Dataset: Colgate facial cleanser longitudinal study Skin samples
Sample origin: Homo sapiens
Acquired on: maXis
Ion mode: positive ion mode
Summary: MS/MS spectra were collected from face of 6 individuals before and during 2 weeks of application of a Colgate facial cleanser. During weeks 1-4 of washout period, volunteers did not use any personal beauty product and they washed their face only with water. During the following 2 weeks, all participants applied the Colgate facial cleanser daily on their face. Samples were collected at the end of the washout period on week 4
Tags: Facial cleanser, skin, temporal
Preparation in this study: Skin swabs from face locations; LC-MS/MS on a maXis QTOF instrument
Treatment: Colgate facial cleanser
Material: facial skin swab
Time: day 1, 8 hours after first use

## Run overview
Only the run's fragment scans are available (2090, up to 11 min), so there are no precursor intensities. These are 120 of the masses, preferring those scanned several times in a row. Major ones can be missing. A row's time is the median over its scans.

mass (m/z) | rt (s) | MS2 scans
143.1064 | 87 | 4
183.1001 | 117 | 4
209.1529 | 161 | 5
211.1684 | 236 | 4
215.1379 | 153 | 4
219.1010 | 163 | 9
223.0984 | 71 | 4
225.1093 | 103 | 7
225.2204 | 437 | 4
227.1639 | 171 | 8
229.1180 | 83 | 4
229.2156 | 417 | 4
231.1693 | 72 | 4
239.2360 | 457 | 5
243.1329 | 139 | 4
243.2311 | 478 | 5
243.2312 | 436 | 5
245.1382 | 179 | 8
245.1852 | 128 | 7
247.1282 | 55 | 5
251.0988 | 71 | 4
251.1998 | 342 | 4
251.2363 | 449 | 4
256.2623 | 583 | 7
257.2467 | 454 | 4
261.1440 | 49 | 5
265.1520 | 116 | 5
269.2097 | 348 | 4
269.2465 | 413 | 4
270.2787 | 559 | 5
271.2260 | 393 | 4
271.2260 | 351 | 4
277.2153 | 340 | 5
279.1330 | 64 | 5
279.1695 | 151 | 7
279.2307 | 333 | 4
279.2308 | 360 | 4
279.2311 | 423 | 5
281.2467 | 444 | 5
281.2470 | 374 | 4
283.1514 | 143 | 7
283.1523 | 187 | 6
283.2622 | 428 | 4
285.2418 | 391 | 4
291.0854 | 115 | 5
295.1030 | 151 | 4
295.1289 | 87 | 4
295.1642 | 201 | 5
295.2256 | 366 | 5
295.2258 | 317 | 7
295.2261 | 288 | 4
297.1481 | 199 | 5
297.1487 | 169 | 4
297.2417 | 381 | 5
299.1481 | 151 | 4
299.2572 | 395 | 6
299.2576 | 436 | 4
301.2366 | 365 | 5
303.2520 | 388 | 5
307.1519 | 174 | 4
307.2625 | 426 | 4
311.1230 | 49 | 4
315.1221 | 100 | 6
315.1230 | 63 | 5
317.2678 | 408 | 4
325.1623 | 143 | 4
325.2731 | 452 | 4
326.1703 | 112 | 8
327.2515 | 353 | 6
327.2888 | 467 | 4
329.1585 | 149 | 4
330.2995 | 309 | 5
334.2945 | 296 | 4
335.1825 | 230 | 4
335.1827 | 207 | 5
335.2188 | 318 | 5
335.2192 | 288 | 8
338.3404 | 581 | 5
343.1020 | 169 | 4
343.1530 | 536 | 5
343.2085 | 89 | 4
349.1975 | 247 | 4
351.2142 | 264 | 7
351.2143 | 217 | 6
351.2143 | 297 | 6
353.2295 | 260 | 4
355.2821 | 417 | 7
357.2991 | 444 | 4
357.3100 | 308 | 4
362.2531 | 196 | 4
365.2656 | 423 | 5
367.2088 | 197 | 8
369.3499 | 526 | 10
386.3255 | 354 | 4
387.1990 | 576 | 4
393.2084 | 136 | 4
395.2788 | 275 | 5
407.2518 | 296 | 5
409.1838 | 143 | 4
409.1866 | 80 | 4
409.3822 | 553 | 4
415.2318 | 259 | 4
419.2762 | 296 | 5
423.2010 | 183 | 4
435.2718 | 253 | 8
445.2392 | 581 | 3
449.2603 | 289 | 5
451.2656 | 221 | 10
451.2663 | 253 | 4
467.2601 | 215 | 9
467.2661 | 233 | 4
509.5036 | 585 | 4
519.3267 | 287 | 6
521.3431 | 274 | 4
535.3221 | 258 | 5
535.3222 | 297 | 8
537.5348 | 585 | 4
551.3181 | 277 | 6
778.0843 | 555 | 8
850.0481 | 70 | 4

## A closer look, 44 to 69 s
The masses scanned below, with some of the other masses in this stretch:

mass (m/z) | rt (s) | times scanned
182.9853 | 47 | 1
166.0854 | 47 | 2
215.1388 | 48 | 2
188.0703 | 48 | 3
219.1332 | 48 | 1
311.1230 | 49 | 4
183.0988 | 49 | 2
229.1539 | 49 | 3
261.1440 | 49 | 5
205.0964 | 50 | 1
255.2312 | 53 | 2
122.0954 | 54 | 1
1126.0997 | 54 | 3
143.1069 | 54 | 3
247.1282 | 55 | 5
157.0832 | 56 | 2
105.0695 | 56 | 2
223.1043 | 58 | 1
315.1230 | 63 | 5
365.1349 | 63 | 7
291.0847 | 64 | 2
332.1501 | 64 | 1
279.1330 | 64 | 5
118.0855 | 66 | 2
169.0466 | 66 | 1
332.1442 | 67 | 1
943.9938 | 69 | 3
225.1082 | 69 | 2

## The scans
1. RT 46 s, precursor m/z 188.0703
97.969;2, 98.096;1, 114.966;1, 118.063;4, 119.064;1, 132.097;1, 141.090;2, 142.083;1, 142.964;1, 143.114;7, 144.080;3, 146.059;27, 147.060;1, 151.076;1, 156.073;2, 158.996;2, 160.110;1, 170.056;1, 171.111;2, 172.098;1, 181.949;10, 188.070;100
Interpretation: Assigned ions: 146.059 C9H8NO+, 144.080 C10H10N+. Ion formula C11H10NO2+; adduct and structure open. Estimated probability 0.99.

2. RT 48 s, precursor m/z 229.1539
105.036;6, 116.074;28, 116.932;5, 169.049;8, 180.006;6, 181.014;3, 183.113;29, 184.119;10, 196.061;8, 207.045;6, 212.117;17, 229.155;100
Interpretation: Losses from the precursor: C2H6O to 183.113. Ion formula C11H21N2O3+; adduct and structure open. This scan alone may not settle the call.

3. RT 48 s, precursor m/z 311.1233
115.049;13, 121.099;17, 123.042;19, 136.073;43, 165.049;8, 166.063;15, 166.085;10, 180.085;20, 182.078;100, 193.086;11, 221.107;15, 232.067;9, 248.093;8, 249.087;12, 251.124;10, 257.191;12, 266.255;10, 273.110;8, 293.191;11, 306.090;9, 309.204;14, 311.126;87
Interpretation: Candidate ion formulas, none certain: C14H19N2O6+ 0.36. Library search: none.

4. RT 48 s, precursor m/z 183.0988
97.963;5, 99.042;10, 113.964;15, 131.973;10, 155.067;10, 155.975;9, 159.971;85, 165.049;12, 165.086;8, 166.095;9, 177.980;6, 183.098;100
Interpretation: Likely inorganic or metal-containing ion. This scan alone may not settle the call. Estimated probability 0.78.

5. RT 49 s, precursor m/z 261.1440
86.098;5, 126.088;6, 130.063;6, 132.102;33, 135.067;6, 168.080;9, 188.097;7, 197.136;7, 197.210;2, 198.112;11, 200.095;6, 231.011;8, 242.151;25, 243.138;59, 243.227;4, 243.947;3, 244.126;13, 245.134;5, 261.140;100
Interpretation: Losses from the precursor: C5H7NO3 to 132.102. Fragments with one fitting formula: 132.102 C6H14NO2+. No formula scored well. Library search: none.

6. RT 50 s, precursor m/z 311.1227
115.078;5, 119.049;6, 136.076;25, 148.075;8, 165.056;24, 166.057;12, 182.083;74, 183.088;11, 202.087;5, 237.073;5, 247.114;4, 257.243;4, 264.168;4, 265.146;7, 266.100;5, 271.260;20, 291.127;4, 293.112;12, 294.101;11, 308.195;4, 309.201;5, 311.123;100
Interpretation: Losses from the precursor: H2O to 293.112. Likely Glutamyltyrosine, NC(CCC(=O)NC(Cc1ccc(O)cc1)C(=O)O)C(=O)O or a close isomer (C14H18N2O6, [M+H]+). Estimated probability 0.75.
Chance of each structure for C14H18N2O6 [M+H]+: Glutamyltyrosine, NC(CCC(=O)NC(Cc1ccc(O)cc1)C(=O)O)C(=O)O 0.41 | alpha-Glutamyl-Tyrosine, NC(CCC(=O)O)C(=O)NC(Cc1ccc(O)cc1)C(=O)O 0.17 | NC(CCC(=O)NC(Cc1cccc(O)c1)C(=O)O)C(=O)O (in silico) 0.03 | other 0.39

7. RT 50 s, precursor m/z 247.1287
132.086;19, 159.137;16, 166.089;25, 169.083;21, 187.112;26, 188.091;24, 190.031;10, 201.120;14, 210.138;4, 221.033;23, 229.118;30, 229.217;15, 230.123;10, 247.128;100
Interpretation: Losses from the precursor: H2O to 229.118. Ion formula C10H19N2O5+; adduct and structure open. This scan alone may not settle the call.

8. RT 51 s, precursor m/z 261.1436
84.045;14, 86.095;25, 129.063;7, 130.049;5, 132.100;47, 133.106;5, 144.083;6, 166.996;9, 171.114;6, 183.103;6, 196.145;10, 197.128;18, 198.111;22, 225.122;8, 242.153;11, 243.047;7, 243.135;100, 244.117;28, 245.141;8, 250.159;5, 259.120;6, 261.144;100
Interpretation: Losses from the precursor: NH3 to 244.117, CH2O2 + H2O to 197.128. Assigned product ions: 244.117 C11H18NO5+, 198.111 C10H16NO3+, 86.095 C5H12N+. Ion formula C11H21N2O5+; adduct and structure open.

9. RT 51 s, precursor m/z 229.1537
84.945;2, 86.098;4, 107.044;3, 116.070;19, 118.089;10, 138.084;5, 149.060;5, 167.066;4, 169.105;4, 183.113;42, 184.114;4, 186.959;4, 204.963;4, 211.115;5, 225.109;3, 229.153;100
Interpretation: Losses from the precursor: C2H6O to 183.113. Ion C11H21N2O3+, likely [M+H]+ of C11H20N2O3; structure open. This scan alone may not settle the call. Estimated probability 0.91.
Chance of each structure for C11H20N2O3 [M+H]+: H-Ile-Pro-OH, CCC(C)C(N)C(=O)N1CCCC1C(=O)O 0.17 | Leucylproline, CC(C)CC(N)C(=O)N1CCCC1C(=O)O 0.09 | other 0.74

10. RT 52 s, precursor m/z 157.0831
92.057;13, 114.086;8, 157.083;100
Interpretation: Ion formula probably C6H14NaO3+. This ion alone may not settle the call.

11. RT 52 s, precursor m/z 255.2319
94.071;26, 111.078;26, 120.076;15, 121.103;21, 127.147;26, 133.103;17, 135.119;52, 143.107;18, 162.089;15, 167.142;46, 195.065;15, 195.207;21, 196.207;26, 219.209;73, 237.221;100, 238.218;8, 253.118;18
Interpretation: Losses from the precursor: H2O to 237.221. Ion C16H31O2+, likely [M+H]+ of C16H30O2; structure open. Estimated probability 0.87.

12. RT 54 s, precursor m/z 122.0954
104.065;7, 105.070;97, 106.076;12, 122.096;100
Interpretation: Losses from the precursor: NH3 to 105.070. Ion formula probably C8H12N+. This scan alone may not settle the call. Estimated probability 0.88.

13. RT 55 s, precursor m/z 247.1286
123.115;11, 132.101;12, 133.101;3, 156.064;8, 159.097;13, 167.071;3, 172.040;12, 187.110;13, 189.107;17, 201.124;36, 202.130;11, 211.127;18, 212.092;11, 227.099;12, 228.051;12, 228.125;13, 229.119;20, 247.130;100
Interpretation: Losses from the precursor: H2O to 229.119, H2O + NH3 to 212.092, CH2O2 to 201.124. No formula scored well. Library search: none.

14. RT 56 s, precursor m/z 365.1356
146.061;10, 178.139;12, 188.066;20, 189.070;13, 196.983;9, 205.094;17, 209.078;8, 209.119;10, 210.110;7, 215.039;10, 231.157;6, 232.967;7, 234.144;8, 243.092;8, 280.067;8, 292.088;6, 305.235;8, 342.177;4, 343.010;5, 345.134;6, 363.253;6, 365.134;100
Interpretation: Ion formula probably C20H22NaO5+. This ion alone may not settle the call.

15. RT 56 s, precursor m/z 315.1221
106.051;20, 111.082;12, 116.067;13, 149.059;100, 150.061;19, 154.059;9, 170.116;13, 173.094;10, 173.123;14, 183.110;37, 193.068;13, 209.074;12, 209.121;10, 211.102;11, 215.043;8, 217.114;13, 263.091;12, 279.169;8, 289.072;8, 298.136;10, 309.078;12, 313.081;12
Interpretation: Peaks explained: 263.091 C14H15O5+, 149.059 C9H9O2+. Ion formula probably C18H19O5+. Some main peaks are unassigned, so the spectrum may be mixed.

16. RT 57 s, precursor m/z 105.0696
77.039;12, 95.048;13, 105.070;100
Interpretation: Losses from the precursor: C2H4 to 77.039. Ion formula C8H9+; adduct and structure open. This ion alone may not settle the call.

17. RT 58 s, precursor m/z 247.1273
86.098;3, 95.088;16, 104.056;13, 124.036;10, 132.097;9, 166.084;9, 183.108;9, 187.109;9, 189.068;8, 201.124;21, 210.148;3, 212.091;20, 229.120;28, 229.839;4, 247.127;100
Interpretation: Losses from the precursor: H2O + NH3 to 212.091. Ion formula probably C10H19N2O5+. This scan alone may not settle the call.

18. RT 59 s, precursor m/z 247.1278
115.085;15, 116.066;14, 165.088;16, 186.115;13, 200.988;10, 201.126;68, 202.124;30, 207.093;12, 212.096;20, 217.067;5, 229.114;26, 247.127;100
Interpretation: Losses from the precursor: C5H8O4 to 115.085. Ion formula probably C10H19N2O5+. This scan alone may not settle the call.

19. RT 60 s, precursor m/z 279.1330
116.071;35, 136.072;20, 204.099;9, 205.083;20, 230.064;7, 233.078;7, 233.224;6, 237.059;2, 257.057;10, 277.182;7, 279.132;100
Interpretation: Tentatively tyrosyl-proline, NC(Cc1ccc(O)cc1)C(=O)N1CCCC1C(=O)O or a related isomer (C14H18N2O4, [M+H]+).

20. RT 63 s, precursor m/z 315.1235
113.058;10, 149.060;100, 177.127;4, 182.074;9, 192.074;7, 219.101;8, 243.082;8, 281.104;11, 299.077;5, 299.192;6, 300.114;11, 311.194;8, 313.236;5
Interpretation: [M+H]+ of C18H18O5, probably Diethylene glycol dibenzoate, O=C(OCCOCCOC(=O)c1ccccc1)c1ccccc1. This scan alone may not settle the call. Estimated probability 0.75.
Chance of each structure for C18H18O5 [M+H]+: Diethylene glycol dibenzoate, O=C(OCCOCCOC(=O)c1ccccc1)c1ccccc1 0.75 | other 0.25

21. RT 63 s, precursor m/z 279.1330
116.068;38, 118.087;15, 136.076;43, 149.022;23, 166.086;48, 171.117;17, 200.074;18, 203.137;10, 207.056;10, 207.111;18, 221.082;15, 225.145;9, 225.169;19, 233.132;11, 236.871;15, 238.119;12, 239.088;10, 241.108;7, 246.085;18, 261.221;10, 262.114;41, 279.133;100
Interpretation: Ion formula probably C14H19N2O4+. This scan alone may not settle the call.

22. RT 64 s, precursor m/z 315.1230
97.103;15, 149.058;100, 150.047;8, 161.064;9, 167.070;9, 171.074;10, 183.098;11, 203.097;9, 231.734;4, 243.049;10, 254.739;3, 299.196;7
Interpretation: [M+H]+ of C18H18O5, probably Diethylene glycol dibenzoate, O=C(OCCOCCOC(=O)c1ccccc1)c1ccccc1. This scan alone may not settle the call. Estimated probability 0.81.
Chance of each structure for C18H18O5 [M+H]+: Diethylene glycol dibenzoate, O=C(OCCOCCOC(=O)c1ccccc1)c1ccccc1 0.81 | other 0.19

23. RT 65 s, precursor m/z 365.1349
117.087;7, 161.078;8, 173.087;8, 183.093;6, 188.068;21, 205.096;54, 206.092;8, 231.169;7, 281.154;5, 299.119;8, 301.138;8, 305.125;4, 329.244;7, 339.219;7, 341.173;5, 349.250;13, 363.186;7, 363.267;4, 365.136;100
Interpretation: Ion formula probably C20H22NaO5+. This ion alone may not settle the call.

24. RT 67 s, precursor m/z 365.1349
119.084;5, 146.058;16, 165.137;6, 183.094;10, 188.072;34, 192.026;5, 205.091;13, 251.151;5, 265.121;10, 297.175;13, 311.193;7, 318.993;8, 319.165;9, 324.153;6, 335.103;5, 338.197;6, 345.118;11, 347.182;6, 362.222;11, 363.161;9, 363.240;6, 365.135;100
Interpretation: Ion formula probably C20H22NaO5+. This ion alone may not settle the call.

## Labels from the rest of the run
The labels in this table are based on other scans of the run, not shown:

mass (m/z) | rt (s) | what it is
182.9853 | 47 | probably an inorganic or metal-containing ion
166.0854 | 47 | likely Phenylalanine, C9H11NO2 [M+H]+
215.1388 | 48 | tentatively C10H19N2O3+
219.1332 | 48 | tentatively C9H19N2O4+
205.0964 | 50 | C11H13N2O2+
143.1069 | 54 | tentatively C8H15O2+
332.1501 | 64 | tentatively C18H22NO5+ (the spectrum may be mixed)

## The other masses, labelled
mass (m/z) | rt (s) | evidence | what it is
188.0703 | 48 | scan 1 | C11H10NO2+
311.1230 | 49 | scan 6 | likely Glutamyltyrosine or an isomer, C14H18N2O6 [M+H]+
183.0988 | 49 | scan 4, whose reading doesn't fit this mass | no label
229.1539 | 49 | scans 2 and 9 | probably C11H20N2O3 [M+H]+
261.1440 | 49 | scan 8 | probably C11H21N2O5+
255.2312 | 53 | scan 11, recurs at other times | probably C16H30O2 [M+H]+ (perhaps background, or a peak's tail)
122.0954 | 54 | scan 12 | tentatively C8H12N+
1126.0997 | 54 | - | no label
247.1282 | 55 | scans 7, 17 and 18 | probably C10H19N2O5+
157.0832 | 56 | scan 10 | tentatively C6H14NaO3+
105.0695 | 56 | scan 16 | probably C8H9+
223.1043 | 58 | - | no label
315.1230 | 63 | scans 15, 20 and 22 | likely Diethylene glycol dibenzoate, C18H18O5 [M+H]+, usually a lab contaminant
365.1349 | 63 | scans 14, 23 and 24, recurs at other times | tentatively C20H22NaO5+ (perhaps background, or a peak's tail)
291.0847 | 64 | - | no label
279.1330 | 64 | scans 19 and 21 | tentatively tyrosyl-proline or an isomer, C14H18N2O4 [M+H]+
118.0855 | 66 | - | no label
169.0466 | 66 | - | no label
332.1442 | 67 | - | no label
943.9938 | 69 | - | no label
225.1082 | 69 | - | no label